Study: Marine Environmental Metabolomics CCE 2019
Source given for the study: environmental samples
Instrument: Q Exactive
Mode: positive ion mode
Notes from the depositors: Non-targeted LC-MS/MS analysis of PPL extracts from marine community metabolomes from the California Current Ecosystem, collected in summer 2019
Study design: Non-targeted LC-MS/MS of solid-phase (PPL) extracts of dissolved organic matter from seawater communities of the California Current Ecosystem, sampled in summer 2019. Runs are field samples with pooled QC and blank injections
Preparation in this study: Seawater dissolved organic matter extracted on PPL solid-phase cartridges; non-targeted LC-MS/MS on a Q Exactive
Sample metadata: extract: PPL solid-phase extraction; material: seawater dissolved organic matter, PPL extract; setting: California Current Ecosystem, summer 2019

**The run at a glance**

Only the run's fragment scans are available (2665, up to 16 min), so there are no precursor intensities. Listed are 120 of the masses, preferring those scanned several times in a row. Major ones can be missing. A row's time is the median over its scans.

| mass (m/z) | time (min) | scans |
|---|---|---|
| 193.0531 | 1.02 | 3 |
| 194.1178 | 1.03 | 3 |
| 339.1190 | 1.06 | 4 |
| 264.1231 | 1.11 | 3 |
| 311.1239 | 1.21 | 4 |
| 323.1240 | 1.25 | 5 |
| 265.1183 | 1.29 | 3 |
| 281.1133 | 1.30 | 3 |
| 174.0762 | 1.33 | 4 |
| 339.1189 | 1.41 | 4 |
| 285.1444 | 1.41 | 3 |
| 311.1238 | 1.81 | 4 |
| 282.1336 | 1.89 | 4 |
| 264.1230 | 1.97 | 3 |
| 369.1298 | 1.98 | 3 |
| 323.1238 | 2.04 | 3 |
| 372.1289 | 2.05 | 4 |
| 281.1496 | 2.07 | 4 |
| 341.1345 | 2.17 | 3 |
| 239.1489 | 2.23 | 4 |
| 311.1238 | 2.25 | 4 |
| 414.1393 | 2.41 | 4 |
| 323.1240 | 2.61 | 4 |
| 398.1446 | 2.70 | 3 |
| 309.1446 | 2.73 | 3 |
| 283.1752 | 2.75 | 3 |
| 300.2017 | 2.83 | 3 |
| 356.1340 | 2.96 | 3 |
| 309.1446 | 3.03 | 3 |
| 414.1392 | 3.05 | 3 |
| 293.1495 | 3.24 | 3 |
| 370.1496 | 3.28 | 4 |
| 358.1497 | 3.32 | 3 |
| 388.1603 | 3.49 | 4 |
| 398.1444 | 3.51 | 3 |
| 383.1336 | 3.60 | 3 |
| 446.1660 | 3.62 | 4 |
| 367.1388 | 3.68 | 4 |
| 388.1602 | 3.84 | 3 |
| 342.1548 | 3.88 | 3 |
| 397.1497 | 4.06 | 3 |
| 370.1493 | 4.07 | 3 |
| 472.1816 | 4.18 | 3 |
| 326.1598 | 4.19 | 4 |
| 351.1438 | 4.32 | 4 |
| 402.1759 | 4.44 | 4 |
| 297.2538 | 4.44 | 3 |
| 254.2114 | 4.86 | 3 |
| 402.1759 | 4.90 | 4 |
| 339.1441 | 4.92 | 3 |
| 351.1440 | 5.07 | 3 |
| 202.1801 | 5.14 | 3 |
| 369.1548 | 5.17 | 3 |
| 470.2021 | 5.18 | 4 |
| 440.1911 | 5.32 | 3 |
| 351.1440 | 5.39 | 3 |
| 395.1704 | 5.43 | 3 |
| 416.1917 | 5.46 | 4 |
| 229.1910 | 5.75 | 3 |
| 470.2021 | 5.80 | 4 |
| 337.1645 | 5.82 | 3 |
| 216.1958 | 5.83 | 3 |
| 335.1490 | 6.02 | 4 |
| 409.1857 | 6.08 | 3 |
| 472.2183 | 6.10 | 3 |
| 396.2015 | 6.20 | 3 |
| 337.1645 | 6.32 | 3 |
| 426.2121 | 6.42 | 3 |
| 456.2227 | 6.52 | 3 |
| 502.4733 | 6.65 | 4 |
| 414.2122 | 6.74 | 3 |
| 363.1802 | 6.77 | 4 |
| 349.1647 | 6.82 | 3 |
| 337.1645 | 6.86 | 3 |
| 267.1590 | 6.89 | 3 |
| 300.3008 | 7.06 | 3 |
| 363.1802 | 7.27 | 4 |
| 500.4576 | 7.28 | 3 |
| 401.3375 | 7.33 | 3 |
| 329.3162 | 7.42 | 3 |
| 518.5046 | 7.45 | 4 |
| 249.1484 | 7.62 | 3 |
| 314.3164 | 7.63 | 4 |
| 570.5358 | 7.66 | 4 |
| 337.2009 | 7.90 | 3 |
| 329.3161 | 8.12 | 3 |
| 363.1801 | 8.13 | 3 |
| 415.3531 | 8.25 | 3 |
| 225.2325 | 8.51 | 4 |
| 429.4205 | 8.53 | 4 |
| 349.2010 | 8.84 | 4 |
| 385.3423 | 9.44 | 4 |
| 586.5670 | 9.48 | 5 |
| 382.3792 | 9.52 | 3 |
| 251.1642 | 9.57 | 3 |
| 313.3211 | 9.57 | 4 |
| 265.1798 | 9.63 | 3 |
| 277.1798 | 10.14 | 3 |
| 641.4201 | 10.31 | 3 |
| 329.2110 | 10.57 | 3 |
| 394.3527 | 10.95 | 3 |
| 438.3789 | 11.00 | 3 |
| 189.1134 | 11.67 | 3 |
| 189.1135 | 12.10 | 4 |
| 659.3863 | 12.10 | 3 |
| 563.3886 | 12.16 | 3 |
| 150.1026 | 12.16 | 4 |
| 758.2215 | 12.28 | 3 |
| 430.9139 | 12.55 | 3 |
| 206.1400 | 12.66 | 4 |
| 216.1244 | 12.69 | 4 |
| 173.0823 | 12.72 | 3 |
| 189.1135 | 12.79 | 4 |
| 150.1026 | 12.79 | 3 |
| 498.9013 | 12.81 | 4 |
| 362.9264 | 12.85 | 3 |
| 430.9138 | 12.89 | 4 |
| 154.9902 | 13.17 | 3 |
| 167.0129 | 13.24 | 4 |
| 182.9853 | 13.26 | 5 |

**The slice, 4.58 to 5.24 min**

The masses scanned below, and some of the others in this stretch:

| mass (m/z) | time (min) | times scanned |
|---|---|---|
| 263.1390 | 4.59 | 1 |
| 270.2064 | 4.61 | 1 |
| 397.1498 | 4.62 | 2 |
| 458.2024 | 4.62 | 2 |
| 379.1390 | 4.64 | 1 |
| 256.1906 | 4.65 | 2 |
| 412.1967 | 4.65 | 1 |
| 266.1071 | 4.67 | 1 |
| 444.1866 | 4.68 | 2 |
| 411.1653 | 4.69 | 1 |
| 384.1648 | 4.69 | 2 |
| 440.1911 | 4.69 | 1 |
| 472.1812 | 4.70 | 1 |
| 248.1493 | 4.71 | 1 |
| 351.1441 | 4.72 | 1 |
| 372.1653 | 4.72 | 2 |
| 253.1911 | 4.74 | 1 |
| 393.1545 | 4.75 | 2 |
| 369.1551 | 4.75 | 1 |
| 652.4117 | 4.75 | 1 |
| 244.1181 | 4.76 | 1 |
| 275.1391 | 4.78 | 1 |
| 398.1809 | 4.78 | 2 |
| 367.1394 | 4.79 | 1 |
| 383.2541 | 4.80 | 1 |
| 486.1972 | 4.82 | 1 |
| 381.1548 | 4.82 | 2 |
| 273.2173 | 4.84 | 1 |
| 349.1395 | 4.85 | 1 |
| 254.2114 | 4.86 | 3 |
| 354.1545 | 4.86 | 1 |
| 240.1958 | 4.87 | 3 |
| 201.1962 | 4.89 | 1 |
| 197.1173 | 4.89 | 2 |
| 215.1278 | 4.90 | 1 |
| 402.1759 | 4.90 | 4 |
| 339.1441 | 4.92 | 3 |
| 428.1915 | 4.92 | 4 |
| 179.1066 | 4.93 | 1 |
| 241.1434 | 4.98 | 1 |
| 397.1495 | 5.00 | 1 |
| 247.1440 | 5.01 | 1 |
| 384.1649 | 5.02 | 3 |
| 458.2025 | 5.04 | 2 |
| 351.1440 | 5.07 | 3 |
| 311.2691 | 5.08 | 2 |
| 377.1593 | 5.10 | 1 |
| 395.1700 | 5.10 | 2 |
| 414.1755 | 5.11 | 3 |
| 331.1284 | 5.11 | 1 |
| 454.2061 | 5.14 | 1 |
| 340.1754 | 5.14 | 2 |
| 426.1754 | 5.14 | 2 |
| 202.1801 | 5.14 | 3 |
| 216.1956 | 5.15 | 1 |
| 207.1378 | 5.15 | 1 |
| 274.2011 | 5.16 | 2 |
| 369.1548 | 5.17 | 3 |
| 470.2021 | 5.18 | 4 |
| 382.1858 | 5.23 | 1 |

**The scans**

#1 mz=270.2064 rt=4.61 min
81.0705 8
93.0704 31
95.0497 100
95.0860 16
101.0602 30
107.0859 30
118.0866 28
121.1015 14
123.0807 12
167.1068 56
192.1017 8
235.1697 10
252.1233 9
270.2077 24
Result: The ion is C15H28NO3+.
Fragment ions: 81.0705: C6H9+ (loss of C9H19NO3) | 93.0704: C7H9+ (loss of C8H19NO3) | 95.0497: C6H7O+ (loss of C9H21NO2) | 95.0860: C7H11+ (loss of C8H17NO3) | 101.0602: C5H9O2+ (loss of C10H19NO) | 107.0859: C8H11+ (loss of C7H17NO3) | 121.1015: C9H13+ (loss of C6H15NO3) | 123.0807: C8H11O+ (loss of C7H17NO2) | 167.1068: C10H15O2+ (loss of C5H13NO) | 235.1697: C15H23O2+ (loss of H2O + NH3) | 270.2077: C15H28NO3+ (precursor)

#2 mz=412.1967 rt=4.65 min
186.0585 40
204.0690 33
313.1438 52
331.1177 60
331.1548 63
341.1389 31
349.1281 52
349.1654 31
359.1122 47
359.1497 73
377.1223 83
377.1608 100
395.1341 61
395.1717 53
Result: C20H30NO8+; most likely C20H26O8 as [M+NH4]+. No structure assigned.
Fragment ions: 313.1438: C19H21O4+ | 331.1177: C18H19O6+ | 331.1548: C19H23O5+ | 341.1389: C20H21O5+ | 349.1654: C19H25O6+ (loss of CH5NO2) | 359.1497: C20H23O6+ (loss of 2 H2O + NH3) | 377.1608: C20H25O7+ (loss of H2O + NH3) | 395.1717: C20H27O8+ (loss of NH3)

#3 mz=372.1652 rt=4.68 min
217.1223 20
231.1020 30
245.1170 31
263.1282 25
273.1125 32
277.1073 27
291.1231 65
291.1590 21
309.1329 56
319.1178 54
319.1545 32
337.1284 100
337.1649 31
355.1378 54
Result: C17H26NO8+; most likely C17H22O8 as [M+NH4]+. No structure assigned.
Fragment ions: 217.1223: C14H17O2+ (loss of C3H9NO6) | 231.1020: C14H15O3+ | 245.1170: C15H17O3+ | 263.1282: C15H19O4+ (loss of C2H7NO4) | 273.1125: C16H17O4+ | 277.1073: C15H17O5+ | 291.1231: C16H19O5+ | 319.1178: C17H19O6+ (loss of 2 H2O + NH3) | 337.1284: C17H21O7+ (loss of H2O + NH3)

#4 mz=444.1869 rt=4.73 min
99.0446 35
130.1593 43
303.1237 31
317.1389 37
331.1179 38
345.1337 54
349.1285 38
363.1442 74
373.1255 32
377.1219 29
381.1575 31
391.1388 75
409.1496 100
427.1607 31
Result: The ion is C20H30NO10+.
Fragment ions: 99.0446: C5H7O2+ | 303.1237: C17H19O5+ | 317.1389: C18H21O5+ | 331.1179: C18H19O6+ | 345.1337: C19H21O6+ | 349.1285: C18H21O7+ | 363.1442: C19H23O7+ | 391.1388: C20H23O8+ (loss of 2 H2O + NH3) | 409.1496: C20H25O9+ (loss of H2O + NH3) | 427.1607: C20H27O10+ (loss of NH3)

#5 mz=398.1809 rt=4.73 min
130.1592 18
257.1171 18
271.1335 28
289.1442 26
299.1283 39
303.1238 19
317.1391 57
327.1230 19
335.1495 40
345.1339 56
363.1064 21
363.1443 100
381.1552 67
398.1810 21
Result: The ion is C19H28NO8+.
Fragment ions: 257.1171: C16H17O3+ | 271.1335: C17H19O3+ | 289.1442: C17H21O4+ (loss of C2H7NO4) | 299.1283: C18H19O4+ | 303.1238: C17H19O5+ | 317.1391: C18H21O5+ | 327.1230: C19H19O5+ | 335.1495: C18H23O6+ (loss of CH5NO2) | 345.1339: C19H21O6+ (loss of 2 H2O + NH3) | 363.1443: C19H23O7+ (loss of H2O + NH3) | 381.1552: C19H25O8+ (loss of NH3) | 398.1810: C19H28NO8+ (precursor)

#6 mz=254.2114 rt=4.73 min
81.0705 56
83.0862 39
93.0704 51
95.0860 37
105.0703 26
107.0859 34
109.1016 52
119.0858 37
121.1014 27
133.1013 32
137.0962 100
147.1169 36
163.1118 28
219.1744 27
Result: C15H28NO2+; most likely C15H24O2 as [M+NH4]+. No structure assigned.
Fragment ions: 81.0705: C6H9+ (loss of C9H19NO2) | 83.0862: C6H11+ (loss of C9H17NO2) | 93.0704: C7H9+ (loss of C8H19NO2) | 95.0860: C7H11+ (loss of C8H17NO2) | 105.0703: C8H9+ | 107.0859: C8H11+ (loss of C7H17NO2) | 109.1016: C8H13+ (loss of C7H15NO2) | 119.0858: C9H11+ | 121.1014: C9H13+ (loss of C6H15NO2) | 133.1013: C10H13+ | 137.0962: C9H13O+ (loss of C6H15NO) | 219.1744: C15H23O+ (loss of H2O + NH3)

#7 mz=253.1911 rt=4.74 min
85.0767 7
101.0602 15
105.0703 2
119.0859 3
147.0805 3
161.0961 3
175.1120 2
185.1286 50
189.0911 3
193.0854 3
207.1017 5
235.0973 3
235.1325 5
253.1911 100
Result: Ion formula probably C14H25N2O2+. This ion alone may not settle the call.
Fragment ions: 85.0767: C4H9N2+ (loss of C10H16O2) | 101.0602: C5H9O2+ (loss of C9H16N2) | 105.0703: C8H9+ (loss of C6H16N2O2) | 119.0859: C9H11+ (loss of C5H14N2O2) | 161.0961: C11H13O+ | 175.1120: C12H15O+ | 185.1286: C9H17N2O2+ (loss of C5H8) | 253.1911: C14H25N2O2+ (precursor)

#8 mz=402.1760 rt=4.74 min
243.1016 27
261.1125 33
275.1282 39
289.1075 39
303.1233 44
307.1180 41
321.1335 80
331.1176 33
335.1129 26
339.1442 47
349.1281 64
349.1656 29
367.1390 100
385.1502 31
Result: C18H28NO9+; most likely C18H24O9 as [M+NH4]+. No structure assigned.
Fragment ions: 243.1016: C15H15O3+ | 261.1125: C15H17O4+ | 275.1282: C16H19O4+ | 289.1075: C16H17O5+ | 303.1233: C17H19O5+ | 307.1180: C16H19O6+ | 321.1335: C17H21O6+ | 335.1129: C17H19O7+ | 339.1442: C17H23O7+ (loss of CH5NO2) | 367.1390: C18H23O8+ (loss of H2O + NH3) | 385.1502: C18H25O9+ (loss of NH3)

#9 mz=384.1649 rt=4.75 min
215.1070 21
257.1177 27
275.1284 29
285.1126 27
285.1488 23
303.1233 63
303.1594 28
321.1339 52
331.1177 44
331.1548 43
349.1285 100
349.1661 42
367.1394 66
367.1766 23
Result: The ion is C18H26NO8+.
Fragment ions: 215.1070: C14H15O2+ (loss of C4H11NO6) | 257.1177: C16H17O3+ | 275.1284: C16H19O4+ (loss of C2H7NO4) | 285.1126: C17H17O4+ | 303.1233: C17H19O5+ | 321.1339: C17H21O6+ (loss of CH5NO2) | 331.1177: C18H19O6+ (loss of 2 H2O + NH3) | 349.1285: C18H21O7+ (loss of H2O + NH3) | 367.1394: C18H23O8+ (loss of NH3)

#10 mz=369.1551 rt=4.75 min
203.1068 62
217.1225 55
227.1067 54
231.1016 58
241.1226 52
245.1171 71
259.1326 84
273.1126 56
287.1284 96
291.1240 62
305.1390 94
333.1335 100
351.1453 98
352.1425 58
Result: C18H25O8+; most likely C18H24O8 as [M+H]+. No structure assigned.
Fragment ions: 203.1068: C13H15O2+ (loss of C5H10O6) | 217.1225: C14H17O2+ (loss of C4H8O6) | 227.1067: C15H15O2+ | 231.1016: C14H15O3+ (loss of C4H10O5) | 241.1226: C16H17O2+ | 245.1171: C15H17O3+ (loss of C3H8O5) | 273.1126: C16H17O4+ | 287.1284: C17H19O4+ | 291.1240: C16H19O5+ (loss of C2H6O3) | 305.1390: C17H21O5+ (loss of CH2O2 + H2O) | 333.1335: C18H21O6+ (loss of 2 H2O) | 351.1453: C18H23O7+ (loss of H2O)

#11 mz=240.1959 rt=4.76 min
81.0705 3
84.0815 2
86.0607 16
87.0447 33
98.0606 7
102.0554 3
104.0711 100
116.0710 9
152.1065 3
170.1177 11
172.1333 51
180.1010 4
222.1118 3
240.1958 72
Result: C14H26NO2+; most likely C14H25NO2 as [M+H]+. No structure assigned.
Possible structures for C14H25NO2 [M+H]+ (probability): CC(C)=CCN(CC=C(C)C)CCCC(=O)O (in silico) (0.11) | none of these (0.89)
Fragment ions: 86.0607: C4H8NO+ (loss of C10H18O) | 87.0447: C4H7O2+ (loss of C10H19N) | 98.0606: C5H8NO+ (loss of C9H18O) | 104.0711: C4H10NO2+ (loss of C10H16) | 116.0710: C5H10NO2+ (loss of C9H16) | 170.1177: C9H16NO2+ (loss of C5H10) | 172.1333: C9H18NO2+ (loss of C5H8) | 240.1958: C14H26NO2+ (precursor)

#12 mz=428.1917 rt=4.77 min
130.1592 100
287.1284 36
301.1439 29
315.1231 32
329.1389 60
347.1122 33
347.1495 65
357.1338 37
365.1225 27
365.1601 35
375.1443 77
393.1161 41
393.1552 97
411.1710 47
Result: The ion is C20H30NO9+.
Fragment ions: 287.1284: C17H19O4+ | 301.1439: C18H21O4+ | 315.1231: C18H19O5+ | 329.1389: C19H21O5+ | 347.1495: C19H23O6+ | 357.1338: C20H21O6+ | 365.1601: C19H25O7+ (loss of CH5NO2) | 375.1443: C20H23O7+ (loss of 2 H2O + NH3) | 393.1552: C20H25O8+ (loss of H2O + NH3)

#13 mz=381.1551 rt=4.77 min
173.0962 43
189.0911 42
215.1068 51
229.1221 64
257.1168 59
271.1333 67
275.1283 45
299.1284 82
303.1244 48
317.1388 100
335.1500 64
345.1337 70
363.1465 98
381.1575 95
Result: C19H25O8+; most likely C19H24O8 as [M+H]+. No structure assigned.
Fragment ions: 173.0962: C12H13O+ | 189.0911: C12H13O2+ (loss of C7H12O6) | 215.1068: C14H15O2+ (loss of C5H10O6) | 229.1221: C15H17O2+ (loss of C4H8O6) | 271.1333: C17H19O3+ (loss of C2H6O5) | 275.1283: C16H19O4+ (loss of C3H6O4) | 299.1284: C18H19O4+ | 303.1244: C17H19O5+ (loss of C2H6O3) | 317.1388: C18H21O5+ (loss of CH2O2 + H2O) | 335.1500: C18H23O6+ (loss of CH2O2) | 345.1337: C19H21O6+ (loss of 2 H2O) | 381.1575: C19H25O8+ (precursor)

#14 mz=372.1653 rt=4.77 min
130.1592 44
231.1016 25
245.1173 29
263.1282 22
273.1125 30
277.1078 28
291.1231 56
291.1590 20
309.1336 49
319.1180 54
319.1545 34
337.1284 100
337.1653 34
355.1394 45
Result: The ion is C17H26NO8+.
Fragment ions: 231.1016: C14H15O3+ | 245.1173: C15H17O3+ | 263.1282: C15H19O4+ (loss of C2H7NO4) | 273.1125: C16H17O4+ | 277.1078: C15H17O5+ | 291.1231: C16H19O5+ | 309.1336: C16H21O6+ (loss of CH5NO2) | 319.1180: C17H19O6+ (loss of 2 H2O + NH3) | 337.1284: C17H21O7+ (loss of H2O + NH3) | 355.1394: C17H23O8+ (loss of NH3)

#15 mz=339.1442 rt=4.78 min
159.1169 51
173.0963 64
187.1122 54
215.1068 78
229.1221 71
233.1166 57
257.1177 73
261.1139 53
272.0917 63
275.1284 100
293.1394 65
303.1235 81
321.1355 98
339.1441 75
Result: C17H23O7+; most likely C17H22O7 as [M+H]+. No structure assigned.
Fragment ions: 159.1169: C12H15+ (loss of C5H8O7) | 173.0963: C12H13O+ (loss of C5H10O6) | 187.1122: C13H15O+ (loss of C4H8O6) | 215.1068: C14H15O2+ (loss of C3H8O5) | 229.1221: C15H17O2+ (loss of C2H6O5) | 257.1177: C16H17O3+ | 261.1139: C15H17O4+ (loss of C2H6O3) | 275.1284: C16H19O4+ (loss of CH2O2 + H2O) | 293.1394: C16H21O5+ (loss of CH2O2) | 303.1235: C17H19O5+ (loss of 2 H2O) | 339.1441: C17H23O7+ (precursor)

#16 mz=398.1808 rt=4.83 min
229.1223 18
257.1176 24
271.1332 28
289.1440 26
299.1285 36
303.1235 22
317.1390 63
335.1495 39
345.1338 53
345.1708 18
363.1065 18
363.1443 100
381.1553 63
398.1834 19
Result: The ion is C19H28NO8+.
Fragment ions: 229.1223: C15H17O2+ (loss of C4H11NO6) | 257.1176: C16H17O3+ | 271.1332: C17H19O3+ | 289.1440: C17H21O4+ (loss of C2H7NO4) | 299.1285: C18H19O4+ | 303.1235: C17H19O5+ | 317.1390: C18H21O5+ | 335.1495: C18H23O6+ (loss of CH5NO2) | 345.1338: C19H21O6+ (loss of 2 H2O + NH3) | 363.1443: C19H23O7+ (loss of H2O + NH3) | 381.1553: C19H25O8+ (loss of NH3) | 398.1834: C19H28NO8+ (precursor)

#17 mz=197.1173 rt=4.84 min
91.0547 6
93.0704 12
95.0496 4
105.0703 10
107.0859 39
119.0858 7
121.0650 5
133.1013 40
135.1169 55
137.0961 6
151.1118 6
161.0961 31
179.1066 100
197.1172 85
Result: C11H16O3, seen as [M+H]+. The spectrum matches Loliolide, OC1CC(C)(C)C2=CC(=O)OC2(C)C1 (MSI level 2). (Organoheterocyclic compounds > Benzofurans).
Fragment ions: 91.0547: C7H7+ (loss of C4H10O3) | 93.0704: C7H9+ (loss of C4H8O3) | 95.0496: C6H7O+ (loss of C5H10O2) | 105.0703: C8H9+ (loss of C3H8O3) | 107.0859: C8H11+ (loss of C3H6O3) | 119.0858: C9H11+ (loss of C2H6O3) | 121.0650: C8H9O+ (loss of C3H8O2) | 133.1013: C10H13+ (loss of CH2O2 + H2O) | 135.1169: C10H15+ (loss of CH2O3) | 137.0961: C9H13O+ (loss of C2H4O2) | 151.1118: C10H15O+ (loss of CH2O2) | 161.0961: C11H13O+ (loss of 2 H2O) | 179.1066: C11H15O2+ (loss of H2O) | 197.1172: C11H17O3+ (precursor)

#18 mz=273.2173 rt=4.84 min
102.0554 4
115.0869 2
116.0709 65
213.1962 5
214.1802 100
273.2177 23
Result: C14H29N2O3+; most likely C14H28N2O3 as [M+H]+. No structure assigned.
Fragment ions: 116.0709: C5H10NO2+ (loss of C9H19NO) | 213.1962: C12H25N2O+ (loss of C2H4O2) | 214.1802: C12H24NO2+ (loss of C2H5NO) | 273.2177: C14H29N2O3+ (precursor)

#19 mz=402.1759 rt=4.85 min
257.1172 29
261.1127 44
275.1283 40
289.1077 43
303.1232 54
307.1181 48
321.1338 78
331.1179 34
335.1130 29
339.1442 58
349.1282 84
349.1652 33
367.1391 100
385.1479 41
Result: C18H28NO9+; most likely C18H24O9 as [M+NH4]+. No structure assigned.
Fragment ions: 257.1172: C16H17O3+ | 261.1127: C15H17O4+ | 275.1283: C16H19O4+ | 289.1077: C16H17O5+ | 303.1232: C17H19O5+ | 307.1181: C16H19O6+ | 321.1338: C17H21O6+ | 331.1179: C18H19O6+ | 335.1130: C17H19O7+ | 339.1442: C17H23O7+ (loss of CH5NO2) | 349.1282: C18H21O7+ (loss of 2 H2O + NH3) | 367.1391: C18H23O8+ (loss of H2O + NH3)

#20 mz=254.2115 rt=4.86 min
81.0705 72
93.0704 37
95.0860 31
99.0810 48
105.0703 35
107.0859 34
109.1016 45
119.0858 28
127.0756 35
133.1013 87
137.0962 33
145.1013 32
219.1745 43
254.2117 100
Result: C15H28NO2+; most likely C15H24O2 as [M+NH4]+. No structure assigned.
Fragment ions: 81.0705: C6H9+ (loss of C9H19NO2) | 93.0704: C7H9+ (loss of C8H19NO2) | 95.0860: C7H11+ (loss of C8H17NO2) | 99.0810: C6H11O+ (loss of C9H17NO) | 105.0703: C8H9+ | 107.0859: C8H11+ (loss of C7H17NO2) | 109.1016: C8H13+ (loss of C7H15NO2) | 119.0858: C9H11+ | 127.0756: C7H11O2+ (loss of C8H17N) | 133.1013: C10H13+ | 137.0962: C9H13O+ (loss of C6H15NO) | 219.1745: C15H23O+ (loss of H2O + NH3) | 254.2117: C15H28NO2+ (precursor)

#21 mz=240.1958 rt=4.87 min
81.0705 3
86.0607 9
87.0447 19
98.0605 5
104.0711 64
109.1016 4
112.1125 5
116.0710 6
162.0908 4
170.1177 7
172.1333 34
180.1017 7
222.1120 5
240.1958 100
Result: C14H26NO2+; most likely C14H25NO2 as [M+H]+. No structure assigned.
Possible structures for C14H25NO2 [M+H]+ (probability): CC(C)=CCN(CC=C(C)C)CCCC(=O)O (in silico) (0.11) | none of these (0.89)
Fragment ions: 81.0705: C6H9+ (loss of C8H17NO2) | 86.0607: C4H8NO+ (loss of C10H18O) | 87.0447: C4H7O2+ (loss of C10H19N) | 98.0605: C5H8NO+ (loss of C9H18O) | 104.0711: C4H10NO2+ (loss of C10H16) | 109.1016: C8H13+ (loss of C6H13NO2) | 112.1125: C7H14N+ (loss of C7H12O2) | 116.0710: C5H10NO2+ (loss of C9H16) | 170.1177: C9H16NO2+ (loss of C5H10) | 172.1333: C9H18NO2+ (loss of C5H8) | 240.1958: C14H26NO2+ (precursor)

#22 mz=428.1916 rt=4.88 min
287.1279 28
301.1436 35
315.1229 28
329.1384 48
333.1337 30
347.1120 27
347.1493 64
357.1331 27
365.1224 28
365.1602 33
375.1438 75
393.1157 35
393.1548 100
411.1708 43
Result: C20H30NO9+; most likely C20H26O9 as [M+NH4]+. No structure assigned.
Fragment ions: 287.1279: C17H19O4+ | 301.1436: C18H21O4+ | 315.1229: C18H19O5+ | 333.1337: C18H21O6+ | 347.1493: C19H23O6+ | 365.1602: C19H25O7+ (loss of CH5NO2) | 393.1548: C20H25O8+ (loss of H2O + NH3)

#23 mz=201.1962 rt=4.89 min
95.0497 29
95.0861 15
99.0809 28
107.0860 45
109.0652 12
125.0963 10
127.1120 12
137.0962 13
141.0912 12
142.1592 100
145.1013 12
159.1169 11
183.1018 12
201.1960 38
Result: C11H25N2O+; most likely C11H24N2O as [M+H]+. No structure assigned.
Fragment ions: 95.0497: C6H7O+ | 95.0861: C7H11+ | 99.0809: C6H11O+ (loss of C5H14N2) | 107.0860: C8H11+ | 109.0652: C7H9O+ | 127.1120: C8H15O+ (loss of C3H10N2) | 142.1592: C9H20N+ (loss of C2H5NO) | 201.1960: C11H25N2O+ (precursor)

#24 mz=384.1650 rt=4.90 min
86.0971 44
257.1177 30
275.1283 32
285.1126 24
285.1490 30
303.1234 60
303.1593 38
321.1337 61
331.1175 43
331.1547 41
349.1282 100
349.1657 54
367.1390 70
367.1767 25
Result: The ion is C18H26NO8+.
Fragment ions: 257.1177: C16H17O3+ | 275.1283: C16H19O4+ (loss of C2H7NO4) | 285.1126: C17H17O4+ | 303.1234: C17H19O5+ | 321.1337: C17H21O6+ (loss of CH5NO2) | 349.1282: C18H21O7+ (loss of H2O + NH3) | 367.1390: C18H23O8+ (loss of NH3)

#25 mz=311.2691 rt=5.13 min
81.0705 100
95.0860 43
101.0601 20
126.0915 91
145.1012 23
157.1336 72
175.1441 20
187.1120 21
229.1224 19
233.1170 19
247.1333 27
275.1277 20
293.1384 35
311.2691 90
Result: By mass alone: 157.1336 C8H17N2O+, 126.0915 C7H12NO+, 101.0601 C5H9O2+, 95.0860 C7H11+, 81.0705 C6H9+. Formula candidates: C18H35N2O2+, score 0.49.

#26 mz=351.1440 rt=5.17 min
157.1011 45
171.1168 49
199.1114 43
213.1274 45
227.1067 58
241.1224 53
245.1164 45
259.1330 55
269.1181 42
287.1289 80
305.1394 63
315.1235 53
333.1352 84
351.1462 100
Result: C18H23O7+; most likely C18H22O7 as [M+H]+. No structure assigned.
Fragment ions: 157.1011: C12H13+ (loss of C6H10O7) | 171.1168: C13H15+ (loss of C5H8O7) | 199.1114: C14H15O+ (loss of C4H8O6) | 213.1274: C15H17O+ (loss of C3H6O6) | 227.1067: C15H15O2+ (loss of C3H8O5) | 241.1224: C16H17O2+ (loss of C2H6O5) | 259.1330: C16H19O3+ (loss of C2H4O4) | 269.1181: C17H17O3+ | 287.1289: C17H19O4+ (loss of CH2O2 + H2O) | 305.1394: C17H21O5+ (loss of CH2O2) | 315.1235: C18H19O5+ (loss of 2 H2O) | 333.1352: C18H21O6+ (loss of H2O) | 351.1462: C18H23O7+ (precursor)

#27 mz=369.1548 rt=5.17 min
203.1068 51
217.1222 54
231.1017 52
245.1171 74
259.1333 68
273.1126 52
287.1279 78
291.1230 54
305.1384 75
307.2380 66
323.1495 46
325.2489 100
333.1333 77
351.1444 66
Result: C18H25O8+; most likely C18H24O8 as [M+H]+. No structure assigned.
Fragment ions: 203.1068: C13H15O2+ (loss of C5H10O6) | 217.1222: C14H17O2+ (loss of C4H8O6) | 231.1017: C14H15O3+ (loss of C4H10O5) | 245.1171: C15H17O3+ (loss of C3H8O5) | 259.1333: C16H19O3+ (loss of C2H6O5) | 273.1126: C16H17O4+ | 287.1279: C17H19O4+ | 291.1230: C16H19O5+ (loss of C2H6O3) | 305.1384: C17H21O5+ (loss of CH2O2 + H2O) | 323.1495: C17H23O6+ (loss of CH2O2) | 351.1444: C18H23O7+ (loss of H2O)

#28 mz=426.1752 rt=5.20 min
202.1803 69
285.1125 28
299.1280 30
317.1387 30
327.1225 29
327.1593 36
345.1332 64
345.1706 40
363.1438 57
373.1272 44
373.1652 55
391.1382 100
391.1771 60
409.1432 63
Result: C20H28NO9+; most likely C20H24O9 as [M+NH4]+. No structure assigned.

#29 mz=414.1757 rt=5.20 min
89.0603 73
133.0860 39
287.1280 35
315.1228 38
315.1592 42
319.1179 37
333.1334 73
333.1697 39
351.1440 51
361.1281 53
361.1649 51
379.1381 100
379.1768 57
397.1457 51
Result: C19H28NO9+; most likely C19H24O9 as [M+NH4]+. No structure assigned.
Fragment ions: 89.0603: C4H9O2+ | 133.0860: C6H13O3+ | 287.1280: C17H19O4+ | 315.1228: C18H19O5+ | 319.1179: C17H19O6+ | 333.1334: C18H21O6+ | 351.1440: C18H23O7+ (loss of CH5NO2)

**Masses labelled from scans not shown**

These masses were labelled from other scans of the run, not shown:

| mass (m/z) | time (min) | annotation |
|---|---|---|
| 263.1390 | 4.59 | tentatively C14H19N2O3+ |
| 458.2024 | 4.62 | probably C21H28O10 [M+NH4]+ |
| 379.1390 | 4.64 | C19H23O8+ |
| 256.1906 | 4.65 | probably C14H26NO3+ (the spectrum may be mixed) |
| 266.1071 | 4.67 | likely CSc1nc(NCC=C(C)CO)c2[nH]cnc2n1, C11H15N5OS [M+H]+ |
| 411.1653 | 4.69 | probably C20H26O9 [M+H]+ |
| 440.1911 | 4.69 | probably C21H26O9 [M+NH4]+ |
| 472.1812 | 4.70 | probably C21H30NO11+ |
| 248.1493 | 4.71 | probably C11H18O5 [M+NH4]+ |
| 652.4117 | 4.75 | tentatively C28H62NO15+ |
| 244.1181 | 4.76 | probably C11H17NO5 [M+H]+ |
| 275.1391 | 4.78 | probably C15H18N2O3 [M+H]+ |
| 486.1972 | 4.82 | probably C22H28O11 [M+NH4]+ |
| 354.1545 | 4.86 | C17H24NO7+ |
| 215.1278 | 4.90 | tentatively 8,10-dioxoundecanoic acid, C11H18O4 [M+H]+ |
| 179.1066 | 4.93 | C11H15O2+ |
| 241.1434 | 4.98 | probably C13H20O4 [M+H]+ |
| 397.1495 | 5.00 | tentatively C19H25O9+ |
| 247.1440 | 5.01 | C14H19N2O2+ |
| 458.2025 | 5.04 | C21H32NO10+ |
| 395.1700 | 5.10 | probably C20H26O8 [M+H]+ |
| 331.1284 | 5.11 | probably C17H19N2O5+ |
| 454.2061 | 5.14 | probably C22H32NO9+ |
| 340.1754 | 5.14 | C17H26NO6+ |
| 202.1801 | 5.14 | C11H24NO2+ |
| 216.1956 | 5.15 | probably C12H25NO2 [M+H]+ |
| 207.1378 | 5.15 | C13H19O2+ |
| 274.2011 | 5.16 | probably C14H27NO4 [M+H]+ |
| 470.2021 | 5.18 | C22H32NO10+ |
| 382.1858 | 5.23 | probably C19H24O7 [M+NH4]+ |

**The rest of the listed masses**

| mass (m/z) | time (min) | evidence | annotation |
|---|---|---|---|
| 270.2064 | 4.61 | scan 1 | C15H28NO3+ |
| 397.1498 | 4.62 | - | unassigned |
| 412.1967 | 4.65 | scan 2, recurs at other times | probably C20H26O8 [M+NH4]+ (perhaps background, or a peak's tail) |
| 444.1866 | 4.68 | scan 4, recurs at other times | C20H30NO10+ (perhaps background, or a peak's tail) |
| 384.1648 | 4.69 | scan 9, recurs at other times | C18H26NO8+ (perhaps background, or a peak's tail) |
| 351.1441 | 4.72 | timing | probably [M+H-H2O]+ of the molecule that gives 369.1551 (C18H24O8) |
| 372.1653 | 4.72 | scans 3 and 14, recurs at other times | probably C17H22O8 [M+NH4]+ (perhaps background, or a peak's tail) |
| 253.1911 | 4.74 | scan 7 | tentatively C14H25N2O2+ |
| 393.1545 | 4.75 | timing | probably [M+H-H2O]+ of the molecule that gives 411.1653 (C20H26O9) |
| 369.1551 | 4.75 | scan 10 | probably C18H24O8 [M+H]+ |
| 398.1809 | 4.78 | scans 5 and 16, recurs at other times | C19H28NO8+ (perhaps background, or a peak's tail) |
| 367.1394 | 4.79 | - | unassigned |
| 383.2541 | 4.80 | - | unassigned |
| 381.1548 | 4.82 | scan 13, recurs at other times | probably C19H24O8 [M+H]+ (perhaps background, or a peak's tail) |
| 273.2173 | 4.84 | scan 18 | probably C14H28N2O3 [M+H]+ |
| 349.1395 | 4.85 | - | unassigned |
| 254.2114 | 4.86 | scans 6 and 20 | probably C15H24O2 [M+NH4]+ |
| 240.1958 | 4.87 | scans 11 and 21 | probably C14H25NO2 [M+H]+ |
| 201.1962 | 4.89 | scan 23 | probably C11H24N2O [M+H]+ |
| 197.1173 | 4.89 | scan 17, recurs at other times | putatively Loliolide, C11H16O3 [M+H]+ (perhaps background, or a peak's tail) |
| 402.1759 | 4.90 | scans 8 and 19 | probably C18H24O9 [M+NH4]+ |
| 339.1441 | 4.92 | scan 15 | probably C17H22O7 [M+H]+ |
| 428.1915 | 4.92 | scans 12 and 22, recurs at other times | probably C20H26O9 [M+NH4]+ (perhaps background, or a peak's tail) |
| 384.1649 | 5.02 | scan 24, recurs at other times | C18H26NO8+ (perhaps background, or a peak's tail) |
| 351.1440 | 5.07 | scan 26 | probably C18H22O7 [M+H]+ |
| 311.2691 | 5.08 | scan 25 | unassigned |
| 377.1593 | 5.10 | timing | probably [M+H-H2O]+ of the molecule that gives 395.1700 (C20H26O8) |
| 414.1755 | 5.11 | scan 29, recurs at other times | probably C19H24O9 [M+NH4]+ (perhaps background, or a peak's tail) |
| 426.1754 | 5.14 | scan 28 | probably C20H24O9 [M+NH4]+ |
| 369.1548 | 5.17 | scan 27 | probably C18H24O8 [M+H]+ |

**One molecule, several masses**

- At 4.69 min, 2 masses probably come from one molecule, C20H26O9: 411.1653 [M+H]+ and 393.1545 [M+H-H2O]+.
- At 4.75 min, 2 masses probably come from one molecule, C18H24O8: 369.1551 [M+H]+ and 351.1441 [M+H-H2O]+.
- At 5.10 min, 2 masses probably come from one molecule, C20H26O8: 395.1700 [M+H]+ and 377.1593 [M+H-H2O]+.